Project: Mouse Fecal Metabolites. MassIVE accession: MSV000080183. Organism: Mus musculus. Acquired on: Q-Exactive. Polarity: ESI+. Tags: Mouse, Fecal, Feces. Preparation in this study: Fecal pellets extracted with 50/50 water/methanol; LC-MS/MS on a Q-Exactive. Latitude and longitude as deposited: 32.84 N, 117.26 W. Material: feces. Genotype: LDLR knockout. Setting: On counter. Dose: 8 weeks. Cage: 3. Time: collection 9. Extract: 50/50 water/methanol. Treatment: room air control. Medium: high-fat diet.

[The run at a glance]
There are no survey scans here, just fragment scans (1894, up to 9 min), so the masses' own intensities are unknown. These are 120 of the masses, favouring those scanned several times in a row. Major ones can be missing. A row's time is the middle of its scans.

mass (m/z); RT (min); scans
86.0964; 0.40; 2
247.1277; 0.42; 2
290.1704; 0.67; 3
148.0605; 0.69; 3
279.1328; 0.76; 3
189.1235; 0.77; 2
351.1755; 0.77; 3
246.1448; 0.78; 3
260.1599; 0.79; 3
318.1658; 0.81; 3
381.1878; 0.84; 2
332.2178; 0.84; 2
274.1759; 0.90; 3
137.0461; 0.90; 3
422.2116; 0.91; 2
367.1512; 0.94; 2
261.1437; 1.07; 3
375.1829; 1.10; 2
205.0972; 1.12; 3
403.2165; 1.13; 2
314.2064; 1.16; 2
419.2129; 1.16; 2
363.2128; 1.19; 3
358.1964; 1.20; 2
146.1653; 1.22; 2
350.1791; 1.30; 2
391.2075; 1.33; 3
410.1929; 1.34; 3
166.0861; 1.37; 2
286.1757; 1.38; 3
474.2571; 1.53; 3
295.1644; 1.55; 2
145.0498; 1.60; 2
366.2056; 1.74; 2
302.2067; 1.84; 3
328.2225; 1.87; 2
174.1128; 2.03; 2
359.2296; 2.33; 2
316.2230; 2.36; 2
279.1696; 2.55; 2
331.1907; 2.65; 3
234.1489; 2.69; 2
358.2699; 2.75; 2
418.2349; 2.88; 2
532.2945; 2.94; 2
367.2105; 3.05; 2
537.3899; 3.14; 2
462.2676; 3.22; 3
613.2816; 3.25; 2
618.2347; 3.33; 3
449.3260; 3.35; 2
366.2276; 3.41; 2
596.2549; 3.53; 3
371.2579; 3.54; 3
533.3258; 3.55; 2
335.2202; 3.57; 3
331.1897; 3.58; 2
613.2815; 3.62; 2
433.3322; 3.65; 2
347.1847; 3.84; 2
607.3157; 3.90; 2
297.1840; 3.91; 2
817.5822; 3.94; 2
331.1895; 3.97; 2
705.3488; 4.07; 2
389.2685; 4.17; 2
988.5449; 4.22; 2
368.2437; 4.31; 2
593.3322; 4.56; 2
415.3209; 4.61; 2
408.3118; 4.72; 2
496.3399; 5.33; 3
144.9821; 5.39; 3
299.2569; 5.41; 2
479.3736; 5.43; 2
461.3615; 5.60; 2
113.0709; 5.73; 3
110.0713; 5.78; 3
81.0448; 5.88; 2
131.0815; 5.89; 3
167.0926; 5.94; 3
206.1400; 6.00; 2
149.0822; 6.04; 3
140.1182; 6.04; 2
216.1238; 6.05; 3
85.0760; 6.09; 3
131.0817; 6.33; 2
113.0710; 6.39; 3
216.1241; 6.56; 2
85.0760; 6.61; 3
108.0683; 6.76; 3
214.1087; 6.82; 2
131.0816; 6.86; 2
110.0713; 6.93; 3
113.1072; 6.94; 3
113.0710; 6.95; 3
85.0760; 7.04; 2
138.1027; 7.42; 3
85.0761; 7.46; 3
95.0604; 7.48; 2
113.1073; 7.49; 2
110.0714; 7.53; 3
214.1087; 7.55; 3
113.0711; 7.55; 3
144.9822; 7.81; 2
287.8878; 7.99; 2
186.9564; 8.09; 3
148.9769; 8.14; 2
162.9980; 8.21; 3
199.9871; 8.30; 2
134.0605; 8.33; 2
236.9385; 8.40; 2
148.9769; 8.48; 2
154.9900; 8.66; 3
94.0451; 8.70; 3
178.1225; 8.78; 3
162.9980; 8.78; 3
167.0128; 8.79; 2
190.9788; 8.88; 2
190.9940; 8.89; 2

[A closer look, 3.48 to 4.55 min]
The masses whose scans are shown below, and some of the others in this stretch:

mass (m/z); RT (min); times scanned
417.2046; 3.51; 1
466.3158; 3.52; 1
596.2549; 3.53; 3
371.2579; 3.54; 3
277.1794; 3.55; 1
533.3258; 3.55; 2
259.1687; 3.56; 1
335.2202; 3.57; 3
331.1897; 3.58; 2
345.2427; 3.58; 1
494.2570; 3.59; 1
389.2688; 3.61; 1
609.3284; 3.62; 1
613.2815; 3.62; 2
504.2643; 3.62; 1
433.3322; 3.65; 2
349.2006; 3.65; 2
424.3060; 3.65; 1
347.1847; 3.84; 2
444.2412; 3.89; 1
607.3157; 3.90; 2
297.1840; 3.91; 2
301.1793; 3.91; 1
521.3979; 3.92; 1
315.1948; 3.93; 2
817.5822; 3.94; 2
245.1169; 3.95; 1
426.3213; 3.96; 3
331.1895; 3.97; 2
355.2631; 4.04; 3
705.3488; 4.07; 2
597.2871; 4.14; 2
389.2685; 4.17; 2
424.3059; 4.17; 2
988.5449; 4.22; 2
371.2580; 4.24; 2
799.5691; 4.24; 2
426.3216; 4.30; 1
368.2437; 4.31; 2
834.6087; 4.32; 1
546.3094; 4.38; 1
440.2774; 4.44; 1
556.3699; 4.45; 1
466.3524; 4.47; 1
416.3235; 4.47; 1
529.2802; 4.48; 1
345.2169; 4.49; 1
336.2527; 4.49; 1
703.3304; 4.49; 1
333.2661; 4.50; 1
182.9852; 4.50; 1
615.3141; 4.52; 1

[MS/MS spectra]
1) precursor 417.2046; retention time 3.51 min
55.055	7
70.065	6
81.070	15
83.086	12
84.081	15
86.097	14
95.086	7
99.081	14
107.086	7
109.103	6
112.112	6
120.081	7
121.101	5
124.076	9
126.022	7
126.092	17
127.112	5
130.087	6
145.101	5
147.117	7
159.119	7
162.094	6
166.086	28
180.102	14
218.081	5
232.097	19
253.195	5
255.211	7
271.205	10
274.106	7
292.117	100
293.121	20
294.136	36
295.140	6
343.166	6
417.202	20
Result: Small ions: 147.117 C11H15+, 145.101 C11H13+, 121.101 C9H13+, 120.081 C8H10N+, 112.112 C7H14N+, 107.086 C8H11+, 95.086 C7H11+, 86.097 C5H12N+, 84.081 C5H10N+, 83.086 C6H11+, 81.070 C6H9+, 70.065 C4H8N+, 55.055 C4H7+. Commonly read as 84.081 (lysine or pipecolate immonium), though other structures fit.

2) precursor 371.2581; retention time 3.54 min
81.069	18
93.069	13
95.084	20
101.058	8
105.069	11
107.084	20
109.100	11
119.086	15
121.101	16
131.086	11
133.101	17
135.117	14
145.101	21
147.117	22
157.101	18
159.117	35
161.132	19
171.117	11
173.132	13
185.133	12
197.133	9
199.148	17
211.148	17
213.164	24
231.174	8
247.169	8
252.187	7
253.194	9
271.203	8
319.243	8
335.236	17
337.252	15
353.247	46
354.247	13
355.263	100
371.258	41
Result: Level 3: related to the [M+H-2H2O]+ ion of 3a,4b,7a-trihydroxy-5b-cholanoic acid, CC(CCC(=O)O)C1CCC2C3C(O)CC4C(O)C(O)CCC4(C)C3CCC12C, with -H2 (-2.0157 Da). 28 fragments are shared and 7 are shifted. That gives C24H35O3+. The link is tentative.
Peak assignments:
- 109.100 C8H13+
- 119.086 C9H11+
- 121.101 C9H13+
- 131.086 C10H11+
- 133.101 C10H13+
- 135.117 C10H15+
- 145.101 C11H13+
- 147.117 C11H15+
- 157.101 C12H13+
- 159.117 C12H15+
- 161.132 C12H17+
- 171.117 C13H15+
- 173.132 C13H17+
- 185.133 C14H17+
- 197.133 C15H17+
- 199.148 C15H19+
- 211.148 C16H19+
- 213.164 C16H21+
- 247.169 C16H23O2+
- 253.194 C19H25+
- 335.236 C24H31O+
- 353.247 C24H33O2+
- 371.258 C24H35O3+ (precursor)

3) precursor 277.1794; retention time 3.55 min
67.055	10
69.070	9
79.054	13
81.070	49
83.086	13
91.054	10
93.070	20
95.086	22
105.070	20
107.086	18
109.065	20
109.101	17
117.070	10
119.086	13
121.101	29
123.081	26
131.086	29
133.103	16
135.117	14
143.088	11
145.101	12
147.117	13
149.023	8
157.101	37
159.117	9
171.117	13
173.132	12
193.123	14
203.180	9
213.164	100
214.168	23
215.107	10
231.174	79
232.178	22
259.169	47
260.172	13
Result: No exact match. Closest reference: a known compound, C=C1CCC2C(C)(C(=O)O)CCCC2(C)C1CCC(=CCO)CO ([M+H-H2O]+ 319.2268), shifted by -42.0470 (-C3H6). 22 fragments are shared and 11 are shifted. Ion formula C17H25O3+. The link is tentative.
Peak assignments:
- 67.055 C5H7+
- 79.054 C6H7+
- 81.070 C6H9+
- 91.054 C7H7+
- 93.070 C7H9+
- 95.086 C7H11+
- 105.070 C8H9+
- 107.086 C8H11+
- 109.065 C7H9O+
- 109.101 C8H13+
- 117.070 C9H9+
- 119.086 C9H11+
- 121.101 C9H13+
- 123.081 C8H11O+
- 131.086 C10H11+
- 135.117 C10H15+
- 145.101 C11H13+
- 147.117 C11H15+
- 157.101 C12H13+
- 159.117 C12H15+
- 171.117 C13H15+
- 173.132 C13H17+
- 193.123 C12H17O2+
- 213.164 C16H21+
- 231.174 C16H23O+
- 259.169 C17H23O2+

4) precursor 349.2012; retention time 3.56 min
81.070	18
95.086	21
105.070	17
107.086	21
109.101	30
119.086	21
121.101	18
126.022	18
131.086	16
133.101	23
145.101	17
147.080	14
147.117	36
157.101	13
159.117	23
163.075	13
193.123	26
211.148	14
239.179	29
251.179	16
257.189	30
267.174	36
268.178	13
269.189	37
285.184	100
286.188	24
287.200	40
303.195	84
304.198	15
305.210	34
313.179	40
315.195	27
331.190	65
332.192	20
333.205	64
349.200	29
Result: Ion formula C20H29O5+; adduct and structure open. Confidence 1.00.
Peak assignments:
- 81.070 C6H9+
- 95.086 C7H11+
- 105.070 C8H9+
- 107.086 C8H11+
- 109.101 C8H13+
- 119.086 C9H11+
- 121.101 C9H13+
- 131.086 C10H11+
- 133.101 C10H13+
- 145.101 C11H13+
- 147.080 C10H11O+
- 147.117 C11H15+
- 157.101 C12H13+
- 159.117 C12H15+
- 163.075 C10H11O2+
- 193.123 C12H17O2+
- 211.148 C16H19+
- 239.179 C18H23+
- 251.179 C19H23+
- 257.189 C18H25O+
- 267.174 C19H23O+
- 269.189 C19H25O+
- 285.184 C19H25O2+
- 287.200 C19H27O2+
- 303.195 C19H27O3+
- 305.210 C19H29O3+
- 313.179 C20H25O3+
- 331.190 C20H27O4+
- 349.200 C20H29O5+ (precursor)

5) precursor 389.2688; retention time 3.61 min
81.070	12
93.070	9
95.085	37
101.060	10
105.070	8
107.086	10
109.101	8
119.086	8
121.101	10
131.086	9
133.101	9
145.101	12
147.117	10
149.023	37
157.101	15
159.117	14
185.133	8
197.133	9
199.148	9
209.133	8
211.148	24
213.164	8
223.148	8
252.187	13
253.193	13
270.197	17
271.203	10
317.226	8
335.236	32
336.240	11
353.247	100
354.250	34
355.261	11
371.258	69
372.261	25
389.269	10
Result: Ion formula C24H37O4+; adduct and structure open. Possibly formed in the source. Confidence 1.00.
Peak assignments:
- 81.070 C6H9+
- 93.070 C7H9+
- 95.085 C7H11+
- 101.060 C5H9O2+
- 105.070 C8H9+
- 107.086 C8H11+
- 109.101 C8H13+
- 119.086 C9H11+
- 121.101 C9H13+
- 131.086 C10H11+
- 133.101 C10H13+
- 145.101 C11H13+
- 147.117 C11H15+
- 149.023 C8H5O3+
- 157.101 C12H13+
- 159.117 C12H15+
- 185.133 C14H17+
- 197.133 C15H17+
- 199.148 C15H19+
- 209.133 C16H17+
- 211.148 C16H19+
- 213.164 C16H21+
- 252.187 C19H24+•
- 253.193 C19H25+
- 270.197 C19H26O+•
- 317.226 C24H29+
- 335.236 C24H31O+
- 353.247 C24H33O2+
- 371.258 C24H35O3+
- 389.269 C24H37O4+ (precursor)

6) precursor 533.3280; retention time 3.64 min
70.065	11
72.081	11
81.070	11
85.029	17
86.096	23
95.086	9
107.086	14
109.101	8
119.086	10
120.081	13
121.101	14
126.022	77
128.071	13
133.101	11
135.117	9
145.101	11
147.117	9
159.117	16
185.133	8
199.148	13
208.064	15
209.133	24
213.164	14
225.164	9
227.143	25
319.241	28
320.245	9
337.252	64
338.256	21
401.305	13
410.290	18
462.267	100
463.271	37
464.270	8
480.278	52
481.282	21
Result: Tentative: Taurocholic acid (C26H45NO7S, [M+NH4]+), CC(CCC(O)=NCCS(=O)(=O)O)C1CCC2C3C(O)CC4CC(O)CCC4(C)C3CC(O)C12C, or a close isomer.
Peak assignments:
- 81.070 C6H9+
- 95.086 C7H11+
- 107.086 C8H11+
- 109.101 C8H13+
- 119.086 C9H11+
- 126.022 C2H8NO3S+
- 133.101 C10H13+
- 145.101 C11H13+
- 147.117 C11H15+
- 159.117 C12H15+
- 185.133 C14H17+
- 199.148 C15H19+
- 208.064 C7H14NO4S+
- 213.164 C16H21+
- 225.164 C17H21+
- 227.143 C16H19O+
- 462.267 C26H40NO4S+
- 480.278 C26H42NO5S+

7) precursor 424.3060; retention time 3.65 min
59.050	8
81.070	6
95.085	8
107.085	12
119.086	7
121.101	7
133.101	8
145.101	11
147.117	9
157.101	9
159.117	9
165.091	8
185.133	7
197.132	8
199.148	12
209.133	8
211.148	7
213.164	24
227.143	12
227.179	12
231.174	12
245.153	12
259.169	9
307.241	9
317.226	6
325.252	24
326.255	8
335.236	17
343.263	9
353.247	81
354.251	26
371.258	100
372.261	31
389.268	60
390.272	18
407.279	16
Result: Likely 3-alpha-7-beta-12-keto, CC(CCC(=O)O)C1CCC2C3C(O)CC4CC(O)CCC4(C)C3CC(=O)C12C or a close isomer (C24H38O5, [M+NH4]+). Confidence 0.85.
Peak assignments:
- 59.050 C3H7O+
- 81.070 C6H9+
- 95.085 C7H11+
- 107.085 C8H11+
- 119.086 C9H11+
- 121.101 C9H13+
- 133.101 C10H13+
- 145.101 C11H13+
- 147.117 C11H15+
- 157.101 C12H13+
- 159.117 C12H15+
- 165.091 C10H13O2+
- 185.133 C14H17+
- 197.132 C15H17+
- 199.148 C15H19+
- 209.133 C16H17+
- 211.148 C16H19+
- 213.164 C16H21+
- 227.143 C16H19O+
- 227.179 C17H23+
- 231.174 C16H23O+
- 307.241 C23H31+
- 325.252 C23H33O+
- 335.236 C24H31O+
- 343.263 C23H35O2+
- 353.247 C24H33O2+
- 371.258 C24H35O3+
- 389.268 C24H37O4+
- 407.279 C24H39O5+
Ranked candidates for C24H38O5 [M+NH4]+:
- 3-alpha-7-beta-12-keto, CC(CCC(=O)O)C1CCC2C3C(O)CC4CC(O)CCC4(C)C3CC(=O)C12C 0.47
- CC(CCC(=O)O)C1CCC2C3C(=O)C(O)C4CC(O)CCC4(C)C3CCC12C 0.05
- 3alpha,12beta-Dihydroxy-11-oxo-5beta-cholan-24-oic Acid, CC(CCC(=O)O)C1CCC2C3CCC4CC(O)CCC4(C)C3C(=O)C(O)C12C 0.04
- CC(CCC(=O)O)C1CCC2C3OC(=O)CC4CC(O)CCC4(C)C3CCC12C 0.03
- CC(CCC(=O)O)C1CC(=O)C2C3CCC4CC(O)CCC4(C)C3CC(O)C12C 0.03
- something else 0.38

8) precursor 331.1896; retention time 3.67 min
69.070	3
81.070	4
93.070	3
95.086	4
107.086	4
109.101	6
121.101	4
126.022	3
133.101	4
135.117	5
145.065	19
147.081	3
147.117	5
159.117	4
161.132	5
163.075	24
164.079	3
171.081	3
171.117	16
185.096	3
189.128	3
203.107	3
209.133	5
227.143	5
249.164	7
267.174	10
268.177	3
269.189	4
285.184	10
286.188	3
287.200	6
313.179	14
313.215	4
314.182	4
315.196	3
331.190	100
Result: Ion formula C20H27O4+; adduct and structure open. Confidence 0.99.
Peak assignments:
- 69.070 C5H9+
- 81.070 C6H9+
- 93.070 C7H9+
- 95.086 C7H11+
- 107.086 C8H11+
- 109.101 C8H13+
- 121.101 C9H13+
- 133.101 C10H13+
- 135.117 C10H15+
- 145.065 C10H9O+
- 147.081 C10H11O+
- 147.117 C11H15+
- 159.117 C12H15+
- 161.132 C12H17+
- 163.075 C10H11O2+
- 171.081 C12H11O+
- 171.117 C13H15+
- 185.096 C13H13O+
- 189.128 C13H17O+
- 203.107 C13H15O2+
- 209.133 C16H17+
- 227.143 C16H19O+
- 249.164 C19H21+
- 267.174 C19H23O+
- 269.189 C19H25O+
- 285.184 C19H25O2+
- 287.200 C19H27O2+
- 313.179 C20H25O3+
- 331.190 C20H27O4+ (precursor)

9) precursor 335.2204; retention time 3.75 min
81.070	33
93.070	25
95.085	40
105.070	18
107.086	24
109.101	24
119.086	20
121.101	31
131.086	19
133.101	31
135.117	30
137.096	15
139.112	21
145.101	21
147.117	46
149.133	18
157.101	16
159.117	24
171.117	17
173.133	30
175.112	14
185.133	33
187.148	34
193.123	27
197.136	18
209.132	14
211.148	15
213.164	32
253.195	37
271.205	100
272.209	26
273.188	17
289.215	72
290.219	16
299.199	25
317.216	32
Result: Likely formula C20H30O4 ([M+H]+, ion C20H31O4+). Confidence 0.93.
Peak assignments:
- 81.070 C6H9+
- 93.070 C7H9+
- 95.085 C7H11+
- 105.070 C8H9+
- 107.086 C8H11+
- 109.101 C8H13+
- 119.086 C9H11+
- 121.101 C9H13+
- 131.086 C10H11+
- 133.101 C10H13+
- 135.117 C10H15+
- 137.096 C9H13O+
- 139.112 C9H15O+
- 145.101 C11H13+
- 147.117 C11H15+
- 149.133 C11H17+
- 157.101 C12H13+
- 159.117 C12H15+
- 171.117 C13H15+
- 173.133 C13H17+
- 175.112 C12H15O+
- 185.133 C14H17+
- 187.148 C14H19+
- 193.123 C12H17O2+
- 213.164 C16H21+
- 253.195 C19H25+
- 271.205 C19H27O+
- 289.215 C19H29O2+
- 299.199 C20H27O2+
Ranked candidates for C20H30O4 [M+H]+:
- Agathic acid, C=C1CCC2C(C)(C(=O)O)CCCC2(C)C1CCC(C)=CC(=O)O 0.17
- C=CC1(C)CC(O)C2(CCC3C(C)(C(=O)O)CCCC3(C)C2=O)C1 0.11
- CC1(C(=O)O)CCCC2(C)C3CCC4CC3(CCC12)CC4C(=O)O 0.07
- something else 0.65

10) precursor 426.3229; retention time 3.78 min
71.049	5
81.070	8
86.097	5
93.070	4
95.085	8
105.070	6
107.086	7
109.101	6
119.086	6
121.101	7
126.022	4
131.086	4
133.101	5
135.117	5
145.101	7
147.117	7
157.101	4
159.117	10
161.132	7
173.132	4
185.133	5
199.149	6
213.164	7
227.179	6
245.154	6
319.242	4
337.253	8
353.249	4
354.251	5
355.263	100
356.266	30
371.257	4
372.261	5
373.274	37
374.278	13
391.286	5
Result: cholic acid, CC(CCC(=O)O)C1CCC2C3C(O)CC4CC(O)CCC4(C)C3CC(O)C12C or a close isomer (C24H40O5, [M+NH4]+). Confidence 0.98.
Peak assignments:
- 71.049 C4H7O+
- 81.070 C6H9+
- 93.070 C7H9+
- 95.085 C7H11+
- 105.070 C8H9+
- 107.086 C8H11+
- 109.101 C8H13+
- 119.086 C9H11+
- 121.101 C9H13+
- 131.086 C10H11+
- 133.101 C10H13+
- 135.117 C10H15+
- 145.101 C11H13+
- 147.117 C11H15+
- 159.117 C12H15+
- 161.132 C12H17+
- 173.132 C13H17+
- 185.133 C14H17+
- 199.149 C15H19+
- 213.164 C16H21+
- 227.179 C17H23+
- 337.253 C24H33O+
- 355.263 C24H35O2+
- 373.274 C24H37O3+
- 391.286 C24H39O4+
Ranked candidates for C24H40O5 [M+NH4]+:
- cholic acid, CC(CCC(=O)O)C1CCC2C3C(O)CC4CC(O)CCC4(C)C3CC(O)C12C 0.45
- Muricholic acid, CC(CCC(=O)O)C1CCC2C3C(O)C(O)C4CC(O)CCC4(C)C3CCC12C 0.10
- CC(CCC(=O)O)C1C(O)CC2C3C(O)CC4CCCCC4(C)C3CC(O)C21C 0.07
- CC(CCC(=O)O)C1CC(O)C2C3CCC4CC(O)CCC4(C)C3C(O)CC12C 0.05
- 1,3,12-Trihydroxycholan-24-oic acid, CC(CCC(=O)O)C1CCC2C3CCC4CC(O)CC(O)C4(C)C3CC(O)C12C 0.04
- something else 0.29

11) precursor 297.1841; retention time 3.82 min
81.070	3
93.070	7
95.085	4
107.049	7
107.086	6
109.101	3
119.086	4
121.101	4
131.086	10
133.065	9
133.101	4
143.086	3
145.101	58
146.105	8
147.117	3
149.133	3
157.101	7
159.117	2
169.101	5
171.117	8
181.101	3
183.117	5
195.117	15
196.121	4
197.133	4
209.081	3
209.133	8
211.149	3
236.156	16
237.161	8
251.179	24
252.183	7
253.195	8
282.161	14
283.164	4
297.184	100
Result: Ion formula C20H25O2+; adduct and structure open. Confidence 1.00. Likely class: Prenol lipids.
Peak assignments:
- 81.070 C6H9+
- 93.070 C7H9+
- 95.085 C7H11+
- 107.049 C7H7O+
- 107.086 C8H11+
- 109.101 C8H13+
- 119.086 C9H11+
- 121.101 C9H13+
- 131.086 C10H11+
- 133.065 C9H9O+
- 133.101 C10H13+
- 143.086 C11H11+
- 145.101 C11H13+
- 147.117 C11H15+
- 149.133 C11H17+
- 157.101 C12H13+
- 159.117 C12H15+
- 169.101 C13H13+
- 171.117 C13H15+
- 181.101 C14H13+
- 183.117 C14H15+
- 195.117 C15H15+
- 197.133 C15H17+
- 209.133 C16H17+
- 211.149 C16H19+
- 236.156 C18H20+•
- 251.179 C19H23+
- 253.195 C19H25+
- 282.161 C19H22O2+•
- 297.184 C20H25O2+ (precursor)

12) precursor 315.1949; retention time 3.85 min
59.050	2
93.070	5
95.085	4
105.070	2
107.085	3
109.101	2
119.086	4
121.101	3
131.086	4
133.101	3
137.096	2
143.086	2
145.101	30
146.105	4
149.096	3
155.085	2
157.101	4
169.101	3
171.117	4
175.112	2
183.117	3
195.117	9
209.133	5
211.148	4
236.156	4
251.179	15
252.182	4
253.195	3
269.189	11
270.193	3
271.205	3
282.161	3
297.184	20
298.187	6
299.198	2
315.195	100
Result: Ion formula C20H27O3+; adduct and structure open. Confidence 1.00.
Peak assignments:
- 59.050 C3H7O+
- 93.070 C7H9+
- 95.085 C7H11+
- 105.070 C8H9+
- 107.085 C8H11+
- 109.101 C8H13+
- 119.086 C9H11+
- 121.101 C9H13+
- 131.086 C10H11+
- 133.101 C10H13+
- 137.096 C9H13O+
- 143.086 C11H11+
- 145.101 C11H13+
- 149.096 C10H13O+
- 155.085 C12H11+
- 157.101 C12H13+
- 169.101 C13H13+
- 171.117 C13H15+
- 175.112 C12H15O+
- 183.117 C14H15+
- 195.117 C15H15+
- 209.133 C16H17+
- 211.148 C16H19+
- 236.156 C18H20+•
- 251.179 C19H23+
- 253.195 C19H25+
- 269.189 C19H25O+
- 271.205 C19H27O+
- 282.161 C19H22O2+•
- 297.184 C20H25O2+
- 315.195 C20H27O3+ (precursor)

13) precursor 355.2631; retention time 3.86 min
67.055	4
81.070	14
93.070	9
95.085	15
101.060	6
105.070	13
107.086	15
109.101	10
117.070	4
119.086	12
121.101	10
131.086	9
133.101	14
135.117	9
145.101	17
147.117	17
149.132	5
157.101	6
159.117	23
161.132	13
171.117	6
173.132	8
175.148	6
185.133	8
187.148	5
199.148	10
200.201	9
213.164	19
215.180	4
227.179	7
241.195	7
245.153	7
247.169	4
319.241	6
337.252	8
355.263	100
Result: Ion formula C24H35O2+; adduct and structure open. Confidence 1.00. Likely class: Steroids and steroid derivatives. Possibly formed in the source.
Peak assignments:
- 67.055 C5H7+
- 81.070 C6H9+
- 93.070 C7H9+
- 95.085 C7H11+
- 101.060 C5H9O2+
- 105.070 C8H9+
- 107.086 C8H11+
- 109.101 C8H13+
- 117.070 C9H9+
- 119.086 C9H11+
- 121.101 C9H13+
- 131.086 C10H11+
- 133.101 C10H13+
- 135.117 C10H15+
- 145.101 C11H13+
- 147.117 C11H15+
- 149.132 C11H17+
- 157.101 C12H13+
- 159.117 C12H15+
- 161.132 C12H17+
- 171.117 C13H15+
- 173.132 C13H17+
- 175.148 C13H19+
- 185.133 C14H17+
- 187.148 C14H19+
- 199.148 C15H19+
- 213.164 C16H21+
- 215.180 C16H23+
- 227.179 C17H23+
- 241.195 C18H25+
- 245.153 C16H21O2+
- 247.169 C16H23O2+
- 319.241 C24H31+
- 337.252 C24H33O+
- 355.263 C24H35O2+ (precursor)

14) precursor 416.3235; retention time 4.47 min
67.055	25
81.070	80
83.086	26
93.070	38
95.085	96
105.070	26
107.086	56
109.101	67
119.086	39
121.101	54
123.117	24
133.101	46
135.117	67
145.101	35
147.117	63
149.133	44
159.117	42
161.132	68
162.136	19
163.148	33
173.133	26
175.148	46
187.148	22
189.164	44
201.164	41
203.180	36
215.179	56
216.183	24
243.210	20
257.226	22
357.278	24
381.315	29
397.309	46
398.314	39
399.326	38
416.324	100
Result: Likely formula C27H46O5 ([M+H-2H2O]+, ion C27H43O3+). What was isolated is the M+1 isotope of that ion. Confidence 0.81.

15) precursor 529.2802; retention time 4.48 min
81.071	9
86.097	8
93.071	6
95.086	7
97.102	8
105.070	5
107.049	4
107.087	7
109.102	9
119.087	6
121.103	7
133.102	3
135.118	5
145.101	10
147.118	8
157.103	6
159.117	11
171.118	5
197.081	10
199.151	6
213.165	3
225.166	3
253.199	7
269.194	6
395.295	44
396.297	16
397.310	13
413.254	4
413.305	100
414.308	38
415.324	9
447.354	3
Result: Ion formula C27H45O8S+; adduct and structure open. Another ion of the same compound would help confirm this.

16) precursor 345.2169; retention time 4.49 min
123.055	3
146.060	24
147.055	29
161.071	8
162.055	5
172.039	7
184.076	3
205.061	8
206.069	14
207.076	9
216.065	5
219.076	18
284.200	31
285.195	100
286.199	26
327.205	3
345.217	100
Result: Likely formula C20H28N2O3 ([M+H]+, ion C20H29N2O3+). Confidence 0.86.
Peak assignments:
- 146.060 C9H8NO+
- 147.055 C8H7N2O+
- 161.071 C9H9N2O+
- 162.055 C9H8NO2+
- 172.039 C10H6NO2+
- 205.061 C10H9N2O3+
- 206.069 C10H10N2O3+•
- 207.076 C10H11N2O3+
- 216.065 C12H10NO3+
- 219.076 C11H11N2O3+
- 284.200 C19H26NO+
- 285.195 C18H25N2O+
- 345.217 C20H29N2O3+ (precursor)

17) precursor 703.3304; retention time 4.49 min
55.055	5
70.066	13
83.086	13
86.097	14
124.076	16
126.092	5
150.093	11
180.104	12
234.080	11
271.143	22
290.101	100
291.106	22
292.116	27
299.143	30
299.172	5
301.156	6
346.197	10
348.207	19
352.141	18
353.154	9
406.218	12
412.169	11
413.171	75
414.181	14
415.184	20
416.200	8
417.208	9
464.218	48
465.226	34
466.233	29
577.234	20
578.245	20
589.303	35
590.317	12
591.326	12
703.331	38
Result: Small ions: 86.097 C5H12N+, 83.086 C6H11+, 70.066 C4H8N+.

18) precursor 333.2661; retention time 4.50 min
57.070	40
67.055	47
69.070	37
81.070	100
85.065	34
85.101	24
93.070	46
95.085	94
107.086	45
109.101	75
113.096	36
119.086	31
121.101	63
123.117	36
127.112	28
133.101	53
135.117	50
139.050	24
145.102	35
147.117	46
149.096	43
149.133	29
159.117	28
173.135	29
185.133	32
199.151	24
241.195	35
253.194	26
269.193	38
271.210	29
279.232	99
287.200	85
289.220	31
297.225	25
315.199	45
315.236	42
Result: Best ion formula, uncertain: C18H37O5+. This scan alone may not settle the call. Confidence 0.72.
Peak assignments:
- 57.070 C4H9+
- 67.055 C5H7+
- 69.070 C5H9+
- 81.070 C6H9+
- 85.065 C5H9O+
- 85.101 C6H13+
- 93.070 C7H9+
- 95.085 C7H11+
- 107.086 C8H11+
- 109.101 C8H13+
- 113.096 C7H13O+
- 119.086 C9H11+
- 121.101 C9H13+
- 123.117 C9H15+
- 127.112 C8H15O+
- 133.101 C10H13+
- 135.117 C10H15+
- 145.102 C11H13+
- 147.117 C11H15+
- 149.096 C10H13O+
- 149.133 C11H17+
- 159.117 C12H15+
- 279.232 C18H31O2+

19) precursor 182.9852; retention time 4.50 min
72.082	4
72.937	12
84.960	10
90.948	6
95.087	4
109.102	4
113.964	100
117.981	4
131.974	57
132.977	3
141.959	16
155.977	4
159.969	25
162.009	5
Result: Reads as inorganic or metal-containing ion. Confidence 0.80.

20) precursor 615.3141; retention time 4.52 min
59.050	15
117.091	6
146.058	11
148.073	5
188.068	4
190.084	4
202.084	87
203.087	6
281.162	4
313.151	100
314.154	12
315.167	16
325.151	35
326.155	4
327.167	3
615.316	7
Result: [M+Na]+ of C33H44N4O6, probably Urobilinogen, CCC1=C(C)C(Cc2[nH]c(Cc3[nH]c(CC4NC(=O)C(C)=C4CC)c(C)c3CCC(=O)O)c(CCC(=O)O)c2C)NC1=O. Confidence 0.72.
Peak assignments:
- 59.050 C3H7O+
- 117.091 C6H13O2+
- 146.058 C7H9NNaO+
- 148.073 C7H11NNaO+
- 202.084 C10H13NNaO2+
- 615.316 C33H44N4NaO6+ (precursor)
Ranked candidates for C33H44N4O6 [M+Na]+:
- Urobilinogen, CCC1=C(C)C(Cc2[nH]c(Cc3[nH]c(CC4NC(=O)C(C)=C4CC)c(C)c3CCC(=O)O)c(CCC(=O)O)c2C)NC1=O 0.72
- CCC1=C(C)C(Cc2[nH]c(Cc3[nH]c(CC4NC(=O)C(CC)=C4C)c(C)c3CCC(=O)O)c(CCC(=O)O)c2C)NC1=O 0.08
- something else 0.20

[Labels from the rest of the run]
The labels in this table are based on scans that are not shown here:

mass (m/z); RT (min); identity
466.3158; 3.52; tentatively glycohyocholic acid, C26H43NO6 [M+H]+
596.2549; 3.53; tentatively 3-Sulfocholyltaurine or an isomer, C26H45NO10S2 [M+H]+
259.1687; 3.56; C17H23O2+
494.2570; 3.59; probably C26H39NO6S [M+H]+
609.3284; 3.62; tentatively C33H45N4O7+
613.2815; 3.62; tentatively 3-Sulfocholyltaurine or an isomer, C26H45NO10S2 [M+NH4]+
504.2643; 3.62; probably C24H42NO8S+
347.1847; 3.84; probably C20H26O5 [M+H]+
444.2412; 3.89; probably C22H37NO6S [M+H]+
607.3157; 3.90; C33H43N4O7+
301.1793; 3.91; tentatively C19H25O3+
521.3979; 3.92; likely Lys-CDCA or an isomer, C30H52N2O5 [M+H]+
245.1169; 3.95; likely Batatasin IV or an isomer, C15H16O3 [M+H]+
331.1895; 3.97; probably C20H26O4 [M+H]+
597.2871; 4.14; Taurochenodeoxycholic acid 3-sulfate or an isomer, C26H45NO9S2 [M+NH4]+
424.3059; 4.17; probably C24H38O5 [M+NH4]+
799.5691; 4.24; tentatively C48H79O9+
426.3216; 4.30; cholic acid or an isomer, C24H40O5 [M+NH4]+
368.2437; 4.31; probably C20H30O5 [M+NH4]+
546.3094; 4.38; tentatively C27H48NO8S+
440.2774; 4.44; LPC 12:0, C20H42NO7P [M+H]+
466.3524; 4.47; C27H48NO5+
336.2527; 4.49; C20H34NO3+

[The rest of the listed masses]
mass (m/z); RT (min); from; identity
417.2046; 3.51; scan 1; not assigned
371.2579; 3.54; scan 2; C24H35O3+
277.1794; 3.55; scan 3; C17H25O3+
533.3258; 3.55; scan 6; tentatively Taurocholic acid or an isomer, C26H45NO7S [M+NH4]+
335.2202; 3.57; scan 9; probably C20H30O4 [M+H]+
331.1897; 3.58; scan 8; C20H27O4+
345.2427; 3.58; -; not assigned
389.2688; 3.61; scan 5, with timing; probably [M+H-H2O]+ of the molecule that gives 424.3060 (likely 3-alpha-7-beta-12-keto or an isomer)
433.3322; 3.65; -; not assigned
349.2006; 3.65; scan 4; C20H29O5+
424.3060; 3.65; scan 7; likely 3-alpha-7-beta-12-keto or an isomer, C24H38O5 [M+NH4]+
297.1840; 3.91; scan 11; C20H25O2+
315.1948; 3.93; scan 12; C20H27O3+
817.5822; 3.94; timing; probably [2M+H]+ of the molecule that gives 426.3213 (cholic acid or an isomer)
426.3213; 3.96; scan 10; cholic acid or an isomer, C24H40O5 [M+NH4]+
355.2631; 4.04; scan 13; C24H35O2+
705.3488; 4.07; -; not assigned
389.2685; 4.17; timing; probably [M+H-H2O]+ of the molecule that gives 424.3059 (C24H38O5)
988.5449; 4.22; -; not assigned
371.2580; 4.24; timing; probably [M+H-2H2O]+ of the molecule that gives 424.3059 (C24H38O5)
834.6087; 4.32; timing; probably [2M+NH4]+ of the molecule that gives 426.3216 (cholic acid or an isomer)
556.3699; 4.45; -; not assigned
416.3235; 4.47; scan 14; perhaps an isotope peak of C27H43O3+
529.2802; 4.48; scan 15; probably C27H45O8S+
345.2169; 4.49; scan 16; probably C20H28N2O3 [M+H]+
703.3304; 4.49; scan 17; not assigned
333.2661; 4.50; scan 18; tentatively C18H37O5+
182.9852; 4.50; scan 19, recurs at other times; probably an inorganic or metal-containing ion (perhaps background, or a peak's tail)
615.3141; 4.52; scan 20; likely Urobilinogen, C33H44N4O6 [M+Na]+

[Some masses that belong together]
- At 3.65 min, 2 masses probably come from one molecule, likely 3-alpha-7-beta-12-keto or an isomer (C24H38O5): 424.3060 [M+NH4]+ and 389.2688 [M+H-H2O]+.
- At 3.96 min, 2 masses probably come from one molecule, cholic acid or an isomer (C24H40O5): 426.3213 [M+NH4]+ and 817.5822 [2M+H]+.
- At 4.17 min, 3 masses probably come from one molecule, C24H38O5: 424.3059 [M+NH4]+, 389.2685 [M+H-H2O]+ and 371.2580 [M+H-2H2O]+.
- At 4.30 min, 2 masses probably come from one molecule, cholic acid or an isomer (C24H40O5): 426.3216 [M+NH4]+ and 834.6087 [2M+NH4]+.